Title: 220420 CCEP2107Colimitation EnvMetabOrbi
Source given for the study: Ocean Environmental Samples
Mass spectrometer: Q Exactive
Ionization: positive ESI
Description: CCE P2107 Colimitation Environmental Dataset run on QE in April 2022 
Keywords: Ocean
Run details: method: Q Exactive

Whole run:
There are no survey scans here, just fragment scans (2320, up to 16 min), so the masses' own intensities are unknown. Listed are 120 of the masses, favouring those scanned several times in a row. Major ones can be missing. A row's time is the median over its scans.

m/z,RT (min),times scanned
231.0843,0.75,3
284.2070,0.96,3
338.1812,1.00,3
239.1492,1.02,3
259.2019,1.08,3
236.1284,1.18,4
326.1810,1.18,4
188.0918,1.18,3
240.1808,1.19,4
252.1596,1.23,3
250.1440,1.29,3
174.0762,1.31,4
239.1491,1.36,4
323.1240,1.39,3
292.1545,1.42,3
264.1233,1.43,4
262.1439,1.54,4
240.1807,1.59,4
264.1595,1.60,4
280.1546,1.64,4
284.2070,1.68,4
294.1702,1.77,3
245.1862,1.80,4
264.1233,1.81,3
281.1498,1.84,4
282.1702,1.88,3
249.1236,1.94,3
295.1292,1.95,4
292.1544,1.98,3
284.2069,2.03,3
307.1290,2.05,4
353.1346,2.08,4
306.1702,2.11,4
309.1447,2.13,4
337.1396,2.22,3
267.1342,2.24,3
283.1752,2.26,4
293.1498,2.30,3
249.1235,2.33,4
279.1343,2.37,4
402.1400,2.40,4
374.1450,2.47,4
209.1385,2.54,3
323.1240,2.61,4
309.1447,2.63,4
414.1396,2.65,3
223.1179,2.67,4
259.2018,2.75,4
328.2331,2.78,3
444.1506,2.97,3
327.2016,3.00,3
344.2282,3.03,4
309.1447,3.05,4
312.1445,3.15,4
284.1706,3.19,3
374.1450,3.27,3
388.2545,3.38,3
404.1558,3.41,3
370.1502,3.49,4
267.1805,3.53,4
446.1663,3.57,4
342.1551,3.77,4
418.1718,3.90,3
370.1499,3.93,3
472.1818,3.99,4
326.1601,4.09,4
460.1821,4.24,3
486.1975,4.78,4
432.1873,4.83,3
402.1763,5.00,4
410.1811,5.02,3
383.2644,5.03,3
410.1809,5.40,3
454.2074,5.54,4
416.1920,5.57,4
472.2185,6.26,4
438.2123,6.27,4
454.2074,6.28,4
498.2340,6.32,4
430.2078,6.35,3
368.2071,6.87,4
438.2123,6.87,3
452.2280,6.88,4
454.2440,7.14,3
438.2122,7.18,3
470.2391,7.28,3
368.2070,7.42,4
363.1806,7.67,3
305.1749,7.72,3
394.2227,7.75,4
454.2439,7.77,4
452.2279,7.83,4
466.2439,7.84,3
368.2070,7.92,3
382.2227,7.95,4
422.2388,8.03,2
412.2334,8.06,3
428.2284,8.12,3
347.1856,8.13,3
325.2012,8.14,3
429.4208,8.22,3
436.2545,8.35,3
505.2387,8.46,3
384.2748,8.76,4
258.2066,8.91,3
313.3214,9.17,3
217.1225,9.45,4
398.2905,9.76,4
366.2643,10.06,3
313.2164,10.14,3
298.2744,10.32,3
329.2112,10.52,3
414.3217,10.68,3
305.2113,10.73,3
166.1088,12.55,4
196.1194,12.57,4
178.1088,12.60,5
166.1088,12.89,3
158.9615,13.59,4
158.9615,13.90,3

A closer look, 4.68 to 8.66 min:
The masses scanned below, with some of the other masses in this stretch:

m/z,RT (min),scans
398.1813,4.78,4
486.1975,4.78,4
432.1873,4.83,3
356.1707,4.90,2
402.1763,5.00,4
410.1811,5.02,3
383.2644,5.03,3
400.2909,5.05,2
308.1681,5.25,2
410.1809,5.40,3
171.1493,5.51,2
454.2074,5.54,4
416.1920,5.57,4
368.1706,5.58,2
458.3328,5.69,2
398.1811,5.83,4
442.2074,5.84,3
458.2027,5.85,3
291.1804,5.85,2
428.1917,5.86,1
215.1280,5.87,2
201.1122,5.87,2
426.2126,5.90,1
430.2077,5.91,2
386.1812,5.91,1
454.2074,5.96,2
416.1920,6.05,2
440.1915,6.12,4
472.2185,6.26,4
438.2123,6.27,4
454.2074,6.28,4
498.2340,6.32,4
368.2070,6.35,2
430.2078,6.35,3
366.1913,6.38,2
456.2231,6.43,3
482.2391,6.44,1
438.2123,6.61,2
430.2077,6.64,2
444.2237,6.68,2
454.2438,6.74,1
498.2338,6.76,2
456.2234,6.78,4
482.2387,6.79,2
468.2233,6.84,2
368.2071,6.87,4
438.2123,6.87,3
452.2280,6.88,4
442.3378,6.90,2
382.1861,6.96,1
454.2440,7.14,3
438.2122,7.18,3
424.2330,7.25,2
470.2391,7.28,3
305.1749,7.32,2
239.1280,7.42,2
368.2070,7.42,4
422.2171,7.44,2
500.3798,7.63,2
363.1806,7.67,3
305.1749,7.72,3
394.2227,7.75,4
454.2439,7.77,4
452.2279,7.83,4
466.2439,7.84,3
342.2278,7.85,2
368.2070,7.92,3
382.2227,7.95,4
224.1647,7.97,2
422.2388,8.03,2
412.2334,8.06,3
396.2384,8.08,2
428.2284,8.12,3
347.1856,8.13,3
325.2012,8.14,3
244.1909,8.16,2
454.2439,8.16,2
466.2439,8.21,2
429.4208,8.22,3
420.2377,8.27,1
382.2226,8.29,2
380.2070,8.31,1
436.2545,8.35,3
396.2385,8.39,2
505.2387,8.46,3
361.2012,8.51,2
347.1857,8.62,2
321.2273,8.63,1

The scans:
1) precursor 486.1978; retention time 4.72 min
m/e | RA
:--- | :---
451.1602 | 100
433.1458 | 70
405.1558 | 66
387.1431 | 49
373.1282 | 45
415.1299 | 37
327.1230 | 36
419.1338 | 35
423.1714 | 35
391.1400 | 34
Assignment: Ion formula C22H32NO11+; adduct and structure open. (p = 1.00).
Peaks: 327.1230 C19H19O5+ | 373.1282 C20H21O7+ | 391.1400 C20H23O8+ | 405.1558 C21H25O8+ | 419.1338 C21H23O9+ | 451.1602 C22H27O10+ (H2O + NH3 lost)

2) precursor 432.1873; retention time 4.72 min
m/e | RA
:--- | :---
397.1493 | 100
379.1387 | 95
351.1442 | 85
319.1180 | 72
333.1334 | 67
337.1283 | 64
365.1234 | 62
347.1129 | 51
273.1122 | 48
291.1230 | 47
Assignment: Ion C19H30NO10+, likely [M+NH4]+ of C19H26O10; structure open. (p = 0.94).
Peaks: 273.1122 C16H17O4+ | 291.1230 C16H19O5+ | 319.1180 C17H19O6+ | 333.1334 C18H21O6+ | 337.1283 C17H21O7+ | 347.1129 C18H19O7+ | 351.1442 C18H23O7+ | 365.1234 C18H21O8+ | 379.1387 C19H23O8+ (2 H2O + NH3 lost) | 397.1493 C19H25O9+ (H2O + NH3 lost)

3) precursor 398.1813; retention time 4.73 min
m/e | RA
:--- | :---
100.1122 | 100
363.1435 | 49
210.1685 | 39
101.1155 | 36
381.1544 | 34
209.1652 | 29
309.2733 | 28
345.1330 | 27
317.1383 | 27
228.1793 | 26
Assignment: Ion formula C19H28NO8+; adduct and structure open. (p = 1.00).
Peaks: 317.1383 C18H21O5+ | 345.1330 C19H21O6+ (2 H2O + NH3 lost) | 363.1435 C19H23O7+ (H2O + NH3 lost) | 381.1544 C19H25O8+ (NH3 lost)

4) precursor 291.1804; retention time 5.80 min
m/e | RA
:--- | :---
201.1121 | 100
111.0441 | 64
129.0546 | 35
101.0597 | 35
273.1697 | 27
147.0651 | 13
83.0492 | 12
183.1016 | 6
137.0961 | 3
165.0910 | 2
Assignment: Ion C14H27O6+, likely [M+H]+ of C14H26O6; structure open. (p = 1.00). Class: Fatty Acyls.
Peaks: 83.0492 C5H7O+ | 101.0597 C5H9O2+ | 111.0441 C6H7O2+ | 129.0546 C6H9O3+ | 147.0651 C6H11O4+ | 201.1121 C10H17O4+ (C4H10O2 lost) | 273.1697 C14H25O5+ (H2O lost)
Ranked candidates for C14H26O6 [M+H]+: AA-BD2 linear, O=C(CCCCC(=O)OCCCCO)OCCCCO (0.12) | bis(3-hydroxybutyl) hexanedioate, CC(O)CCOC(=O)CCCCC(=O)OCCC(C)O (0.06) | bis(3-hydroxy-2-methylpropyl) hexanedioate, CC(CO)COC(=O)CCCCC(=O)OCC(C)CO (0.03) | other (0.79)

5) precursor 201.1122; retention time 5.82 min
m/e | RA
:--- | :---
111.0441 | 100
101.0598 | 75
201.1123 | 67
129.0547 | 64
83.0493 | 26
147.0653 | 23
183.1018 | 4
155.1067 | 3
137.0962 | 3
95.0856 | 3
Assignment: Ion formula C10H17O4+; adduct and structure open. (p = 1.00).
Peaks: 83.0493 C5H7O+ | 101.0598 C5H9O2+ | 111.0441 C6H7O2+ (C4H10O2 lost) | 129.0547 C6H9O3+ (C4H8O lost) | 147.0653 C6H11O4+ (C4H6 lost) | 201.1123 precursor

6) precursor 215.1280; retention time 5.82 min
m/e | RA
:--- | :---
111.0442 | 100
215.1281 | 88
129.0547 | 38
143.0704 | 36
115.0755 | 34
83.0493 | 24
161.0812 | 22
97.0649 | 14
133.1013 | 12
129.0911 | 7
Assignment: Ion formula C11H19O4+; adduct and structure open. (p = 1.00).
Peaks: 83.0493 C5H7O+ | 97.0649 C6H9O+ | 111.0442 C6H7O2+ | 115.0755 C6H11O2+ | 129.0547 C6H9O3+ (C5H10O lost) | 129.0911 C7H13O2+ (C4H6O2 lost) | 133.1013 C10H13+ | 143.0704 C7H11O3+ (C4H8O lost) | 161.0812 C7H13O4+ (C4H6 lost) | 215.1281 precursor

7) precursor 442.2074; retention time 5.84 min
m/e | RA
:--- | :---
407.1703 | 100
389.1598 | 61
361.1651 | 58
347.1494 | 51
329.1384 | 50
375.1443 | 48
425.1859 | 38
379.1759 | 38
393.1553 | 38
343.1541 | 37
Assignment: Ion C21H32NO9+, likely [M+NH4]+ of C21H28O9; structure open. (p = 0.99).
Peaks: 329.1384 C19H21O5+ | 343.1541 C20H23O5+ | 347.1494 C19H23O6+ | 361.1651 C20H25O6+ | 375.1443 C20H23O7+ | 379.1759 C20H27O7+ (CH5NO2 lost) | 389.1598 C21H25O7+ (2 H2O + NH3 lost) | 393.1553 C20H25O8+ | 407.1703 C21H27O8+ (H2O + NH3 lost)

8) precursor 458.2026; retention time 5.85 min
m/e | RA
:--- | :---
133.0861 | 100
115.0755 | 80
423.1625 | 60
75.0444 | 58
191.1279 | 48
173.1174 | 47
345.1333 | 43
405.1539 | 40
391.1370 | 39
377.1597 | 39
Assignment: Ion C21H32NO10+, likely [M+NH4]+ of C21H28O10; structure open. (p = 0.98).
Peaks: 75.0444 C3H7O2+ | 115.0755 C6H11O2+ | 133.0861 C6H13O3+ | 173.1174 C9H17O3+ | 191.1279 C9H19O4+ | 345.1333 C19H21O6+ | 377.1597 C20H25O7+ | 405.1539 C21H25O8+ (2 H2O + NH3 lost)

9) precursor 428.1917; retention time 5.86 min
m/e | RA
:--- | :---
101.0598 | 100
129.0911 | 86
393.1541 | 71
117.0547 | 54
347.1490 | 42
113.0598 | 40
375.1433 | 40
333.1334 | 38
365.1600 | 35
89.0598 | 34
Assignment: Ion C20H30NO9+, likely [M+NH4]+ of C20H26O9; structure open. (p = 0.99).
Peaks: 89.0598 C4H9O2+ | 101.0598 C5H9O2+ | 113.0598 C6H9O2+ | 117.0547 C5H9O3+ | 129.0911 C7H13O2+ | 333.1334 C18H21O6+ | 347.1490 C19H23O6+ | 365.1600 C19H25O7+ (CH5NO2 lost) | 375.1433 C20H23O7+ (2 H2O + NH3 lost) | 393.1541 C20H25O8+ (H2O + NH3 lost)

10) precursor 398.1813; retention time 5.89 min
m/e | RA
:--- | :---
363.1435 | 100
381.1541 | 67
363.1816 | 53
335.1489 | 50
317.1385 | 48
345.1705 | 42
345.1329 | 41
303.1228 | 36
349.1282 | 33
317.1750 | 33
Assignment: Ion C19H28NO8+, likely [M+NH4]+ of C19H24O8; structure open. (p = 0.99).
Peaks: 303.1228 C17H19O5+ | 317.1385 C18H21O5+ | 335.1489 C18H23O6+ (CH5NO2 lost) | 345.1329 C19H21O6+ (2 H2O + NH3 lost) | 349.1282 C18H21O7+ | 363.1435 C19H23O7+ (H2O + NH3 lost) | 381.1541 C19H25O8+ (NH3 lost)

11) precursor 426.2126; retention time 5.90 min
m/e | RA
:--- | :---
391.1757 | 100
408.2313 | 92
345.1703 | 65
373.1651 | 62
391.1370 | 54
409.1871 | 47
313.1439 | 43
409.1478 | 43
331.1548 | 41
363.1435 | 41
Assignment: Ion formula C21H32NO8+; adduct and structure open. (p = 1.00).
Peaks: 313.1439 C19H21O4+ | 331.1548 C19H23O5+ | 345.1703 C20H25O5+ | 363.1435 C19H23O7+ | 373.1651 C21H25O6+ (2 H2O + NH3 lost) | 391.1757 C21H27O7+ (H2O + NH3 lost) | 409.1871 C21H29O8+ (NH3 lost)

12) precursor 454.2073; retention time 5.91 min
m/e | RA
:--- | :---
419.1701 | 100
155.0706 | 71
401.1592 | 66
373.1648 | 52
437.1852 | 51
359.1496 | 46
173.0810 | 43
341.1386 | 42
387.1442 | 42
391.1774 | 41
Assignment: Ion C22H32NO9+, likely [M+NH4]+ of C22H28O9; structure open. (p = 0.92).
Peaks: 155.0706 C8H11O3+ | 173.0810 C8H13O4+ | 341.1386 C20H21O5+ | 359.1496 C20H23O6+ | 373.1648 C21H25O6+ | 387.1442 C21H23O7+ | 401.1592 C22H25O7+ (2 H2O + NH3 lost) | 419.1701 C22H27O8+ (H2O + NH3 lost)

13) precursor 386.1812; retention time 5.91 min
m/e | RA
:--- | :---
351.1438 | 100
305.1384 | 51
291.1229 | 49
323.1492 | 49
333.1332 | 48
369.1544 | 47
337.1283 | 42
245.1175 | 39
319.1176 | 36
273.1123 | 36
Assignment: Ion C18H28NO8+, likely [M+NH4]+ of C18H24O8; structure open. (p = 1.00).
Peaks: 245.1175 C15H17O3+ | 273.1123 C16H17O4+ | 291.1229 C16H19O5+ | 305.1384 C17H21O5+ | 319.1176 C17H19O6+ | 323.1492 C17H23O6+ (CH5NO2 lost) | 333.1332 C18H21O6+ (2 H2O + NH3 lost) | 337.1283 C17H21O7+ | 351.1438 C18H23O7+ (H2O + NH3 lost) | 369.1544 C18H25O8+ (NH3 lost)

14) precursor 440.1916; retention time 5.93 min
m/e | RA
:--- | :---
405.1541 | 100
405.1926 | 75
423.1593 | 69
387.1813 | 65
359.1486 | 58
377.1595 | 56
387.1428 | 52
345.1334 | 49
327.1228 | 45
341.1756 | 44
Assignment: Ion C21H30NO9+, likely [M+NH4]+ of C21H26O9; structure open. (p = 0.96).
Peaks: 327.1228 C19H19O5+ | 345.1334 C19H21O6+ | 359.1486 C20H23O6+ | 377.1595 C20H25O7+ (CH5NO2 lost) | 405.1541 C21H25O8+ (H2O + NH3 lost)

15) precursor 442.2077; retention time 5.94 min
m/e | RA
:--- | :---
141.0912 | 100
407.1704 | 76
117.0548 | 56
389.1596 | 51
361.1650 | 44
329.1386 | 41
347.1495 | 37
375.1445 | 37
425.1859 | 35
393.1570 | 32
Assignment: Ion C21H32NO9+, likely [M+NH4]+ of C21H28O9; structure open. (p = 0.99).
Peaks: 117.0548 C5H9O3+ | 141.0912 C8H13O2+ | 329.1386 C19H21O5+ | 347.1495 C19H23O6+ | 361.1650 C20H25O6+ | 375.1445 C20H23O7+ | 389.1596 C21H25O7+ (2 H2O + NH3 lost) | 407.1704 C21H27O8+ (H2O + NH3 lost)

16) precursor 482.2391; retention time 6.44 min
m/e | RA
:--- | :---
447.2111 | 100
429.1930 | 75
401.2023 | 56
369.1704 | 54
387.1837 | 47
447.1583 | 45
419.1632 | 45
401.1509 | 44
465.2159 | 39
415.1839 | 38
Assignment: Ion formula C24H36NO9+; adduct and structure open.

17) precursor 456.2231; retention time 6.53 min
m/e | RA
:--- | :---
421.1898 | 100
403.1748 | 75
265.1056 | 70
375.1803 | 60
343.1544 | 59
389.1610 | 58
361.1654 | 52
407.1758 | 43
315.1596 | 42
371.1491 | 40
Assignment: Ion formula C22H34NO9+; adduct and structure open. (p = 0.97).
Peaks: 315.1596 C19H23O4+ | 343.1544 C20H23O5+ | 361.1654 C20H25O6+ | 371.1491 C21H23O6+ | 375.1803 C21H27O6+ | 389.1610 C21H25O7+ | 403.1748 C22H27O7+ (2 H2O + NH3 lost)

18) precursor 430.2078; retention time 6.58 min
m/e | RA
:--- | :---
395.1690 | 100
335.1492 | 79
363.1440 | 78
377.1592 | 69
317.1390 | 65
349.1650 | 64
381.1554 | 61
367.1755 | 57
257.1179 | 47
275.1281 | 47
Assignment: Ion C20H32NO9+, likely [M+NH4]+ of C20H28O9; structure open. (p = 0.97).
Peaks: 317.1390 C18H21O5+ | 335.1492 C18H23O6+ | 349.1650 C19H25O6+ | 363.1440 C19H23O7+ | 367.1755 C19H27O7+ (CH5NO2 lost) | 377.1592 C20H25O7+ (2 H2O + NH3 lost) | 381.1554 C19H25O8+

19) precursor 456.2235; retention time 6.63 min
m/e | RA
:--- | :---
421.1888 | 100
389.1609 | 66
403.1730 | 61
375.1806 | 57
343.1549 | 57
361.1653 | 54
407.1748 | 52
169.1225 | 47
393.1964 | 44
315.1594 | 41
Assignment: Ion C22H34NO9+, likely [M+NH4]+ of C22H30O9; structure open. (p = 0.95).
Peaks: 169.1225 C10H17O2+ | 315.1594 C19H23O4+ | 343.1549 C20H23O5+ | 361.1653 C20H25O6+ | 375.1806 C21H27O6+ | 389.1609 C21H25O7+

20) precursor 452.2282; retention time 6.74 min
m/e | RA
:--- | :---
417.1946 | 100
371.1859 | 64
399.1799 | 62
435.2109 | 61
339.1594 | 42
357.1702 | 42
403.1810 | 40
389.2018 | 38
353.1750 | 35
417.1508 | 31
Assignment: Ion C23H34NO8+, likely [M+NH4]+ of C23H30O8; structure open. (p = 0.94).
Peaks: 339.1594 C21H23O4+ | 353.1750 C22H25O4+ | 357.1702 C21H25O5+ | 371.1859 C22H27O5+ | 399.1799 C23H27O6+ (2 H2O + NH3 lost)

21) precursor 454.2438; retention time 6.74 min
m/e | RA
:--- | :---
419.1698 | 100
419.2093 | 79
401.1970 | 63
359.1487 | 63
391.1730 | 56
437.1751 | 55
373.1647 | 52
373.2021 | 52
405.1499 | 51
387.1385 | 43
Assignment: Ion formula C23H36NO8+; adduct and structure open. (p = 1.00).
Peaks: 359.1487 C20H23O6+ | 373.1647 C21H25O6+ | 373.2021 C22H29O5+ | 401.1970 C23H29O6+ (2 H2O + NH3 lost)

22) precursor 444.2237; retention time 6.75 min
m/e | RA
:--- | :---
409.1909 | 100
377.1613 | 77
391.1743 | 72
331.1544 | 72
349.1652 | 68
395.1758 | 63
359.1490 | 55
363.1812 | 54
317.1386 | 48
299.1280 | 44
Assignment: Ion C21H34NO9+, likely [M+NH4]+ of C21H30O9; structure open. (p = 0.93).
Peaks: 299.1280 C18H19O4+ | 317.1386 C18H21O5+ | 331.1544 C19H23O5+ | 349.1652 C19H25O6+ | 359.1490 C20H23O6+ | 363.1812 C20H27O6+

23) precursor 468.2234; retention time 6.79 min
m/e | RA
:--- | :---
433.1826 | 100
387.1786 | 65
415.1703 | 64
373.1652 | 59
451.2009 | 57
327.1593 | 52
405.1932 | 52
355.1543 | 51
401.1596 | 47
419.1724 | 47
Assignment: Ion C23H34NO9+, likely [M+NH4]+ of C23H30O9; structure open. (p = 0.98).
Peaks: 327.1593 C20H23O4+ | 355.1543 C21H23O5+ | 373.1652 C21H25O6+ | 401.1596 C22H25O7+

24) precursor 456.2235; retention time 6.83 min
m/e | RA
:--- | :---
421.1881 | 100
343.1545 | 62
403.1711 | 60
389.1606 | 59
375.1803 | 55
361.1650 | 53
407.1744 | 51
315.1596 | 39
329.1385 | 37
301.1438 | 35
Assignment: Ion C22H34NO9+, likely [M+NH4]+ of C22H30O9; structure open. (p = 0.95).
Peaks: 315.1596 C19H23O4+ | 329.1385 C19H21O5+ | 343.1545 C20H23O5+ | 361.1650 C20H25O6+ | 375.1803 C21H27O6+ | 389.1606 C21H25O7+

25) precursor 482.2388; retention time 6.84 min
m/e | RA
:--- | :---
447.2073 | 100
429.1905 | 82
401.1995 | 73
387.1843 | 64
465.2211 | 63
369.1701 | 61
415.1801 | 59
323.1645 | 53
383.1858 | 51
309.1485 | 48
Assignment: Ion formula C24H36NO9+; adduct and structure open. (p = 0.99).
Peaks: 323.1645 C21H23O3+ | 369.1701 C22H25O5+ | 383.1858 C23H27O5+ | 429.1905 C24H29O7+ (2 H2O + NH3 lost)

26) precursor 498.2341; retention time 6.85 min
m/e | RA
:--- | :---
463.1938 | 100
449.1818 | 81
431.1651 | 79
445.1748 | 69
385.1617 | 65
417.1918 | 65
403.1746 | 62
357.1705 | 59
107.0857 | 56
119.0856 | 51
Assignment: Ion C24H36NO10+, likely [M+NH4]+ of C24H32O10; structure open. This scan alone may not settle the call. (p = 0.93).
Peaks: 107.0857 C8H11+ | 119.0856 C9H11+ | 357.1705 C21H25O5+ | 403.1746 C22H27O7+ | 417.1918 C23H29O7+ | 449.1818 C23H29O9+

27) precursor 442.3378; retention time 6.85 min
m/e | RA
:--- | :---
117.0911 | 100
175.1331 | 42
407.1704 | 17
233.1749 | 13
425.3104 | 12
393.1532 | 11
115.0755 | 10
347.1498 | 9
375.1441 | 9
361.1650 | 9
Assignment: [M+NH4]+ of C21H44O8; a weak lead is PPG (7), CC(O)COC(C)COC(C)COC(C)COC(C)COC(C)COC(C)CO or something close to it. This scan alone may not settle the call. (p = 0.53).
Peaks: 115.0755 C6H11O2+ | 117.0911 C6H13O2+ | 175.1331 C9H19O3+ | 233.1749 C12H25O4+ | 425.3104 C21H45O8+ (NH3 lost)
Ranked candidates for C21H44O8 [M+NH4]+: PPG (7), CC(O)COC(C)COC(C)COC(C)COC(C)COC(C)COC(C)CO (0.07) | OCCCOCCCOCCCOCCCOCCCOCCCOCCCO (0.03) | other (0.90)

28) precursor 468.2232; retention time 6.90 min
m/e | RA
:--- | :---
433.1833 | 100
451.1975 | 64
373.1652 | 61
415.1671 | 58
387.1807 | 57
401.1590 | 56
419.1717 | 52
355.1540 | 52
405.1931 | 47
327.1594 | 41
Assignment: Ion C23H34NO9+, likely [M+NH4]+ of C23H30O9; structure open. (p = 0.91).
Peaks: 327.1594 C20H23O4+ | 355.1540 C21H23O5+ | 373.1652 C21H25O6+ | 387.1807 C22H27O6+ | 401.1590 C22H25O7+ | 419.1717 C22H27O8+ | 451.1975 C23H31O9+ (NH3 lost)

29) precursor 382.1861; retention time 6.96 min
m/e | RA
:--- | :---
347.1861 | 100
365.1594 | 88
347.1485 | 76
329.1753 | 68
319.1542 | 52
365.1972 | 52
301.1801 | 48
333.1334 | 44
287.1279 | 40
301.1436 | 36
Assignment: Ion C19H28NO7+, likely [M+NH4]+ of C19H24O7; structure open. (p = 0.94).
Peaks: 287.1279 C17H19O4+ | 301.1436 C18H21O4+ | 319.1542 C18H23O5+ (CH5NO2 lost) | 333.1334 C18H21O6+ | 347.1485 C19H23O6+ (H2O + NH3 lost) | 365.1594 C19H25O7+ (NH3 lost)

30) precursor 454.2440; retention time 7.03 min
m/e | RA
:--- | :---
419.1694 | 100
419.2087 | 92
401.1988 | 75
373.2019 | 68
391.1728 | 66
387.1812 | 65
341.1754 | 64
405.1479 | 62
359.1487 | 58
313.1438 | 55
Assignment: Ion C23H36NO8+, likely [M+NH4]+ of C23H32O8; structure open. (p = 0.98).
Peaks: 341.1754 C21H25O4+ | 359.1487 C20H23O6+ | 373.2019 C22H29O5+ | 387.1812 C22H27O6+

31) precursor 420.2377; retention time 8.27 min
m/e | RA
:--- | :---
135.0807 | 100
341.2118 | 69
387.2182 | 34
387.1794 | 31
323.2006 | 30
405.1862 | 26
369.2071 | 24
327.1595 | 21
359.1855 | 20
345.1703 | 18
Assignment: Ion C23H34NO6+, likely [M+NH4]+ of C23H30O6; structure open. This scan alone may not settle the call. (p = 0.88).
Peaks: 135.0807 C9H11O+ | 323.2006 C22H27O2+ | 327.1595 C20H23O4+ | 341.2118 C22H29O3+ (CH5NO3 lost) | 345.1703 C20H25O5+ (C3H9NO lost) | 359.1855 C21H27O5+ (C2H7NO lost)

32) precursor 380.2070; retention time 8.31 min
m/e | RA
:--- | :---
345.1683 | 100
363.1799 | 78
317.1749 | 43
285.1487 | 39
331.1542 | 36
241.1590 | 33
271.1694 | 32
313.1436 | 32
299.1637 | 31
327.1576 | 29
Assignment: Ion formula C20H30NO6+; adduct and structure open. (p = 1.00).
Peaks: 241.1590 C17H21O+ | 271.1694 C18H23O2+ | 285.1487 C18H21O3+ | 299.1637 C19H23O3+ | 313.1436 C19H21O4+ | 317.1749 C19H25O4+ (CH5NO2 lost) | 331.1542 C19H23O5+ | 363.1799 C20H27O6+ (NH3 lost)

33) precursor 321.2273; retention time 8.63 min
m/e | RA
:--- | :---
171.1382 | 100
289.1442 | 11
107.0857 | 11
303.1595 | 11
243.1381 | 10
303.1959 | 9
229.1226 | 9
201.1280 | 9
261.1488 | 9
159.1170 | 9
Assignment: Ion formula probably C16H33O6+. (p = 0.70).
Peaks: 107.0857 C8H11+ | 159.1170 C12H15+ | 171.1382 C10H19O2+
Ranked candidates for C16H32O6 [M+H]+: 2-[2-[2-(2-hydroxyethoxy)ethoxy]ethoxy]ethyl octanoate, CCCCCCCC(=O)OCCOCCOCCOCCO (0.29) | CCCCC(CC)C(=O)OCCOCCOCCOCCO (0.21) | other (0.50)

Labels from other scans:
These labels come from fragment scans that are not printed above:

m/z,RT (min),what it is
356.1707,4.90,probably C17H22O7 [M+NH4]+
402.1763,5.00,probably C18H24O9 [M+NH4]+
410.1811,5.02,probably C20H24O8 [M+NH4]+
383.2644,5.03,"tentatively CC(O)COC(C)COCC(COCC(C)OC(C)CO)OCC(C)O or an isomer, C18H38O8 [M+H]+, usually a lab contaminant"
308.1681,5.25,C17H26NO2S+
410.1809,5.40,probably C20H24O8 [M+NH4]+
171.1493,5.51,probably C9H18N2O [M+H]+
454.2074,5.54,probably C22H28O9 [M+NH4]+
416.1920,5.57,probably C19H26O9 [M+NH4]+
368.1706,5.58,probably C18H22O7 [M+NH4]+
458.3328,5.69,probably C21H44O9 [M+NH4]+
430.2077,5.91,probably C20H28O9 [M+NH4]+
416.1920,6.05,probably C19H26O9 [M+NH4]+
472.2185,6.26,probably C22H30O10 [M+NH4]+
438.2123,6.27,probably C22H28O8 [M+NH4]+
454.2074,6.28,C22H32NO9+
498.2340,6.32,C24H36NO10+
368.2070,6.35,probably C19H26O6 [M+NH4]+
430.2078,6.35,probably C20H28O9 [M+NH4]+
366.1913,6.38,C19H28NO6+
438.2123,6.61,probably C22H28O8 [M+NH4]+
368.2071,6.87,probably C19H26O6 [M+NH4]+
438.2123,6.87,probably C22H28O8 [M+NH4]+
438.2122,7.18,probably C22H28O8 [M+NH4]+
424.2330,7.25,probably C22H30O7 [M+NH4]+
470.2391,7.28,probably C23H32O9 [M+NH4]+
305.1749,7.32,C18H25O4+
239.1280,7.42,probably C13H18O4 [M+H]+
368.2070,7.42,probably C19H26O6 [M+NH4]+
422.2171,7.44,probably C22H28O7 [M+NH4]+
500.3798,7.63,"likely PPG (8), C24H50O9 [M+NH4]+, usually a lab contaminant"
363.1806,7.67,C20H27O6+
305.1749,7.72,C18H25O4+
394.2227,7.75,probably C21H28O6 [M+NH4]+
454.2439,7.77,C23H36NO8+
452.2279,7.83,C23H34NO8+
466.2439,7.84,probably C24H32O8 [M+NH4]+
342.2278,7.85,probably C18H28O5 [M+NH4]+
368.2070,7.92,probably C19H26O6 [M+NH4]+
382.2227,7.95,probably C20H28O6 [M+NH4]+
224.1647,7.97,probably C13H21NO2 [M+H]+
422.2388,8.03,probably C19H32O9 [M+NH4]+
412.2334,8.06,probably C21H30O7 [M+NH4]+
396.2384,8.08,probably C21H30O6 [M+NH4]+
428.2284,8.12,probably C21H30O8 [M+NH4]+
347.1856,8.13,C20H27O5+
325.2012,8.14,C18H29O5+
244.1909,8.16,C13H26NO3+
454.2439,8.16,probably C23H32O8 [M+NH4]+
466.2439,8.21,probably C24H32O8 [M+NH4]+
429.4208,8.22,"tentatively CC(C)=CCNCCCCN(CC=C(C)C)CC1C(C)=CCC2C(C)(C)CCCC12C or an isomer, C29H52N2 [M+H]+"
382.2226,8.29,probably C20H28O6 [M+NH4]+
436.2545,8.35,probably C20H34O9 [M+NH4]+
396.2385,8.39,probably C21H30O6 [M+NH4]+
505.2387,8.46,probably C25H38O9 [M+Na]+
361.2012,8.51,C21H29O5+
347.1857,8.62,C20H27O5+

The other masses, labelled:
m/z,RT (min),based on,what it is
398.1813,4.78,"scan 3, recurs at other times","C19H28NO8+ (perhaps background, or a peak's tail)"
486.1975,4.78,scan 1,C22H32NO11+
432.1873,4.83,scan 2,probably C19H26O10 [M+NH4]+
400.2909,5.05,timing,"probably [M+NH4]+ of the molecule that gives 383.2644 (tentatively CC(O)COC(C)COCC(COCC(C)OC(C)CO)OCC(C)O or an isomer), usually a lab contaminant"
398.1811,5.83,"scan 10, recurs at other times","probably C19H24O8 [M+NH4]+ (perhaps background, or a peak's tail)"
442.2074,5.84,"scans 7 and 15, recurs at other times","probably C21H28O9 [M+NH4]+ (perhaps background, or a peak's tail)"
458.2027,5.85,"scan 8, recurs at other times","probably C21H28O10 [M+NH4]+ (perhaps background, or a peak's tail)"
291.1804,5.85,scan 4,probably C14H26O6 [M+H]+
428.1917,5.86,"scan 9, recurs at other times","probably C20H26O9 [M+NH4]+ (perhaps background, or a peak's tail)"
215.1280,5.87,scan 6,C11H19O4+
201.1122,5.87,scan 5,C10H17O4+
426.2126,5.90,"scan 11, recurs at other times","C21H32NO8+ (perhaps background, or a peak's tail)"
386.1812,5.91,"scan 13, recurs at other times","probably C18H24O8 [M+NH4]+ (perhaps background, or a peak's tail)"
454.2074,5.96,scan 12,probably C22H28O9 [M+NH4]+
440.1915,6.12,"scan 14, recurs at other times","probably C21H26O9 [M+NH4]+ (perhaps background, or a peak's tail)"
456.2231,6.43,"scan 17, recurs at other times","C22H34NO9+ (perhaps background, or a peak's tail)"
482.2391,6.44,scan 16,probably C24H36NO9+
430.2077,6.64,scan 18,probably C20H28O9 [M+NH4]+
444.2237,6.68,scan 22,probably C21H30O9 [M+NH4]+
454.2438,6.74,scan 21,C23H36NO8+
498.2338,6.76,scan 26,probably C24H32O10 [M+NH4]+
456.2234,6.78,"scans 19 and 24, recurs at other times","probably C22H30O9 [M+NH4]+ (perhaps background, or a peak's tail)"
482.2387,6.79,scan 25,C24H36NO9+
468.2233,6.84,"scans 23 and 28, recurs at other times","probably C23H30O9 [M+NH4]+ (perhaps background, or a peak's tail)"
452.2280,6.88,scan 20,probably C23H30O8 [M+NH4]+
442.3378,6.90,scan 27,"tentatively PPG (7) or an isomer, C21H44O8 [M+NH4]+, usually a lab contaminant"
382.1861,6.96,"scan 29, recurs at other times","probably C19H24O7 [M+NH4]+ (perhaps background, or a peak's tail)"
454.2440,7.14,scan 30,probably C23H32O8 [M+NH4]+
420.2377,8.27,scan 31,probably C23H30O6 [M+NH4]+
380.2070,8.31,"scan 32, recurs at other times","C20H30NO6+ (perhaps background, or a peak's tail)"
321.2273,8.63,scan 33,tentatively C16H33O6+

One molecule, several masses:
- At 5.03 min, 2 masses probably come from one molecule, tentatively CC(O)COC(C)COCC(COCC(C)OC(C)CO)OCC(C)O or an isomer (C18H38O8), usually a lab contaminant: 383.2644 [M+H]+ and 400.2909 [M+NH4]+.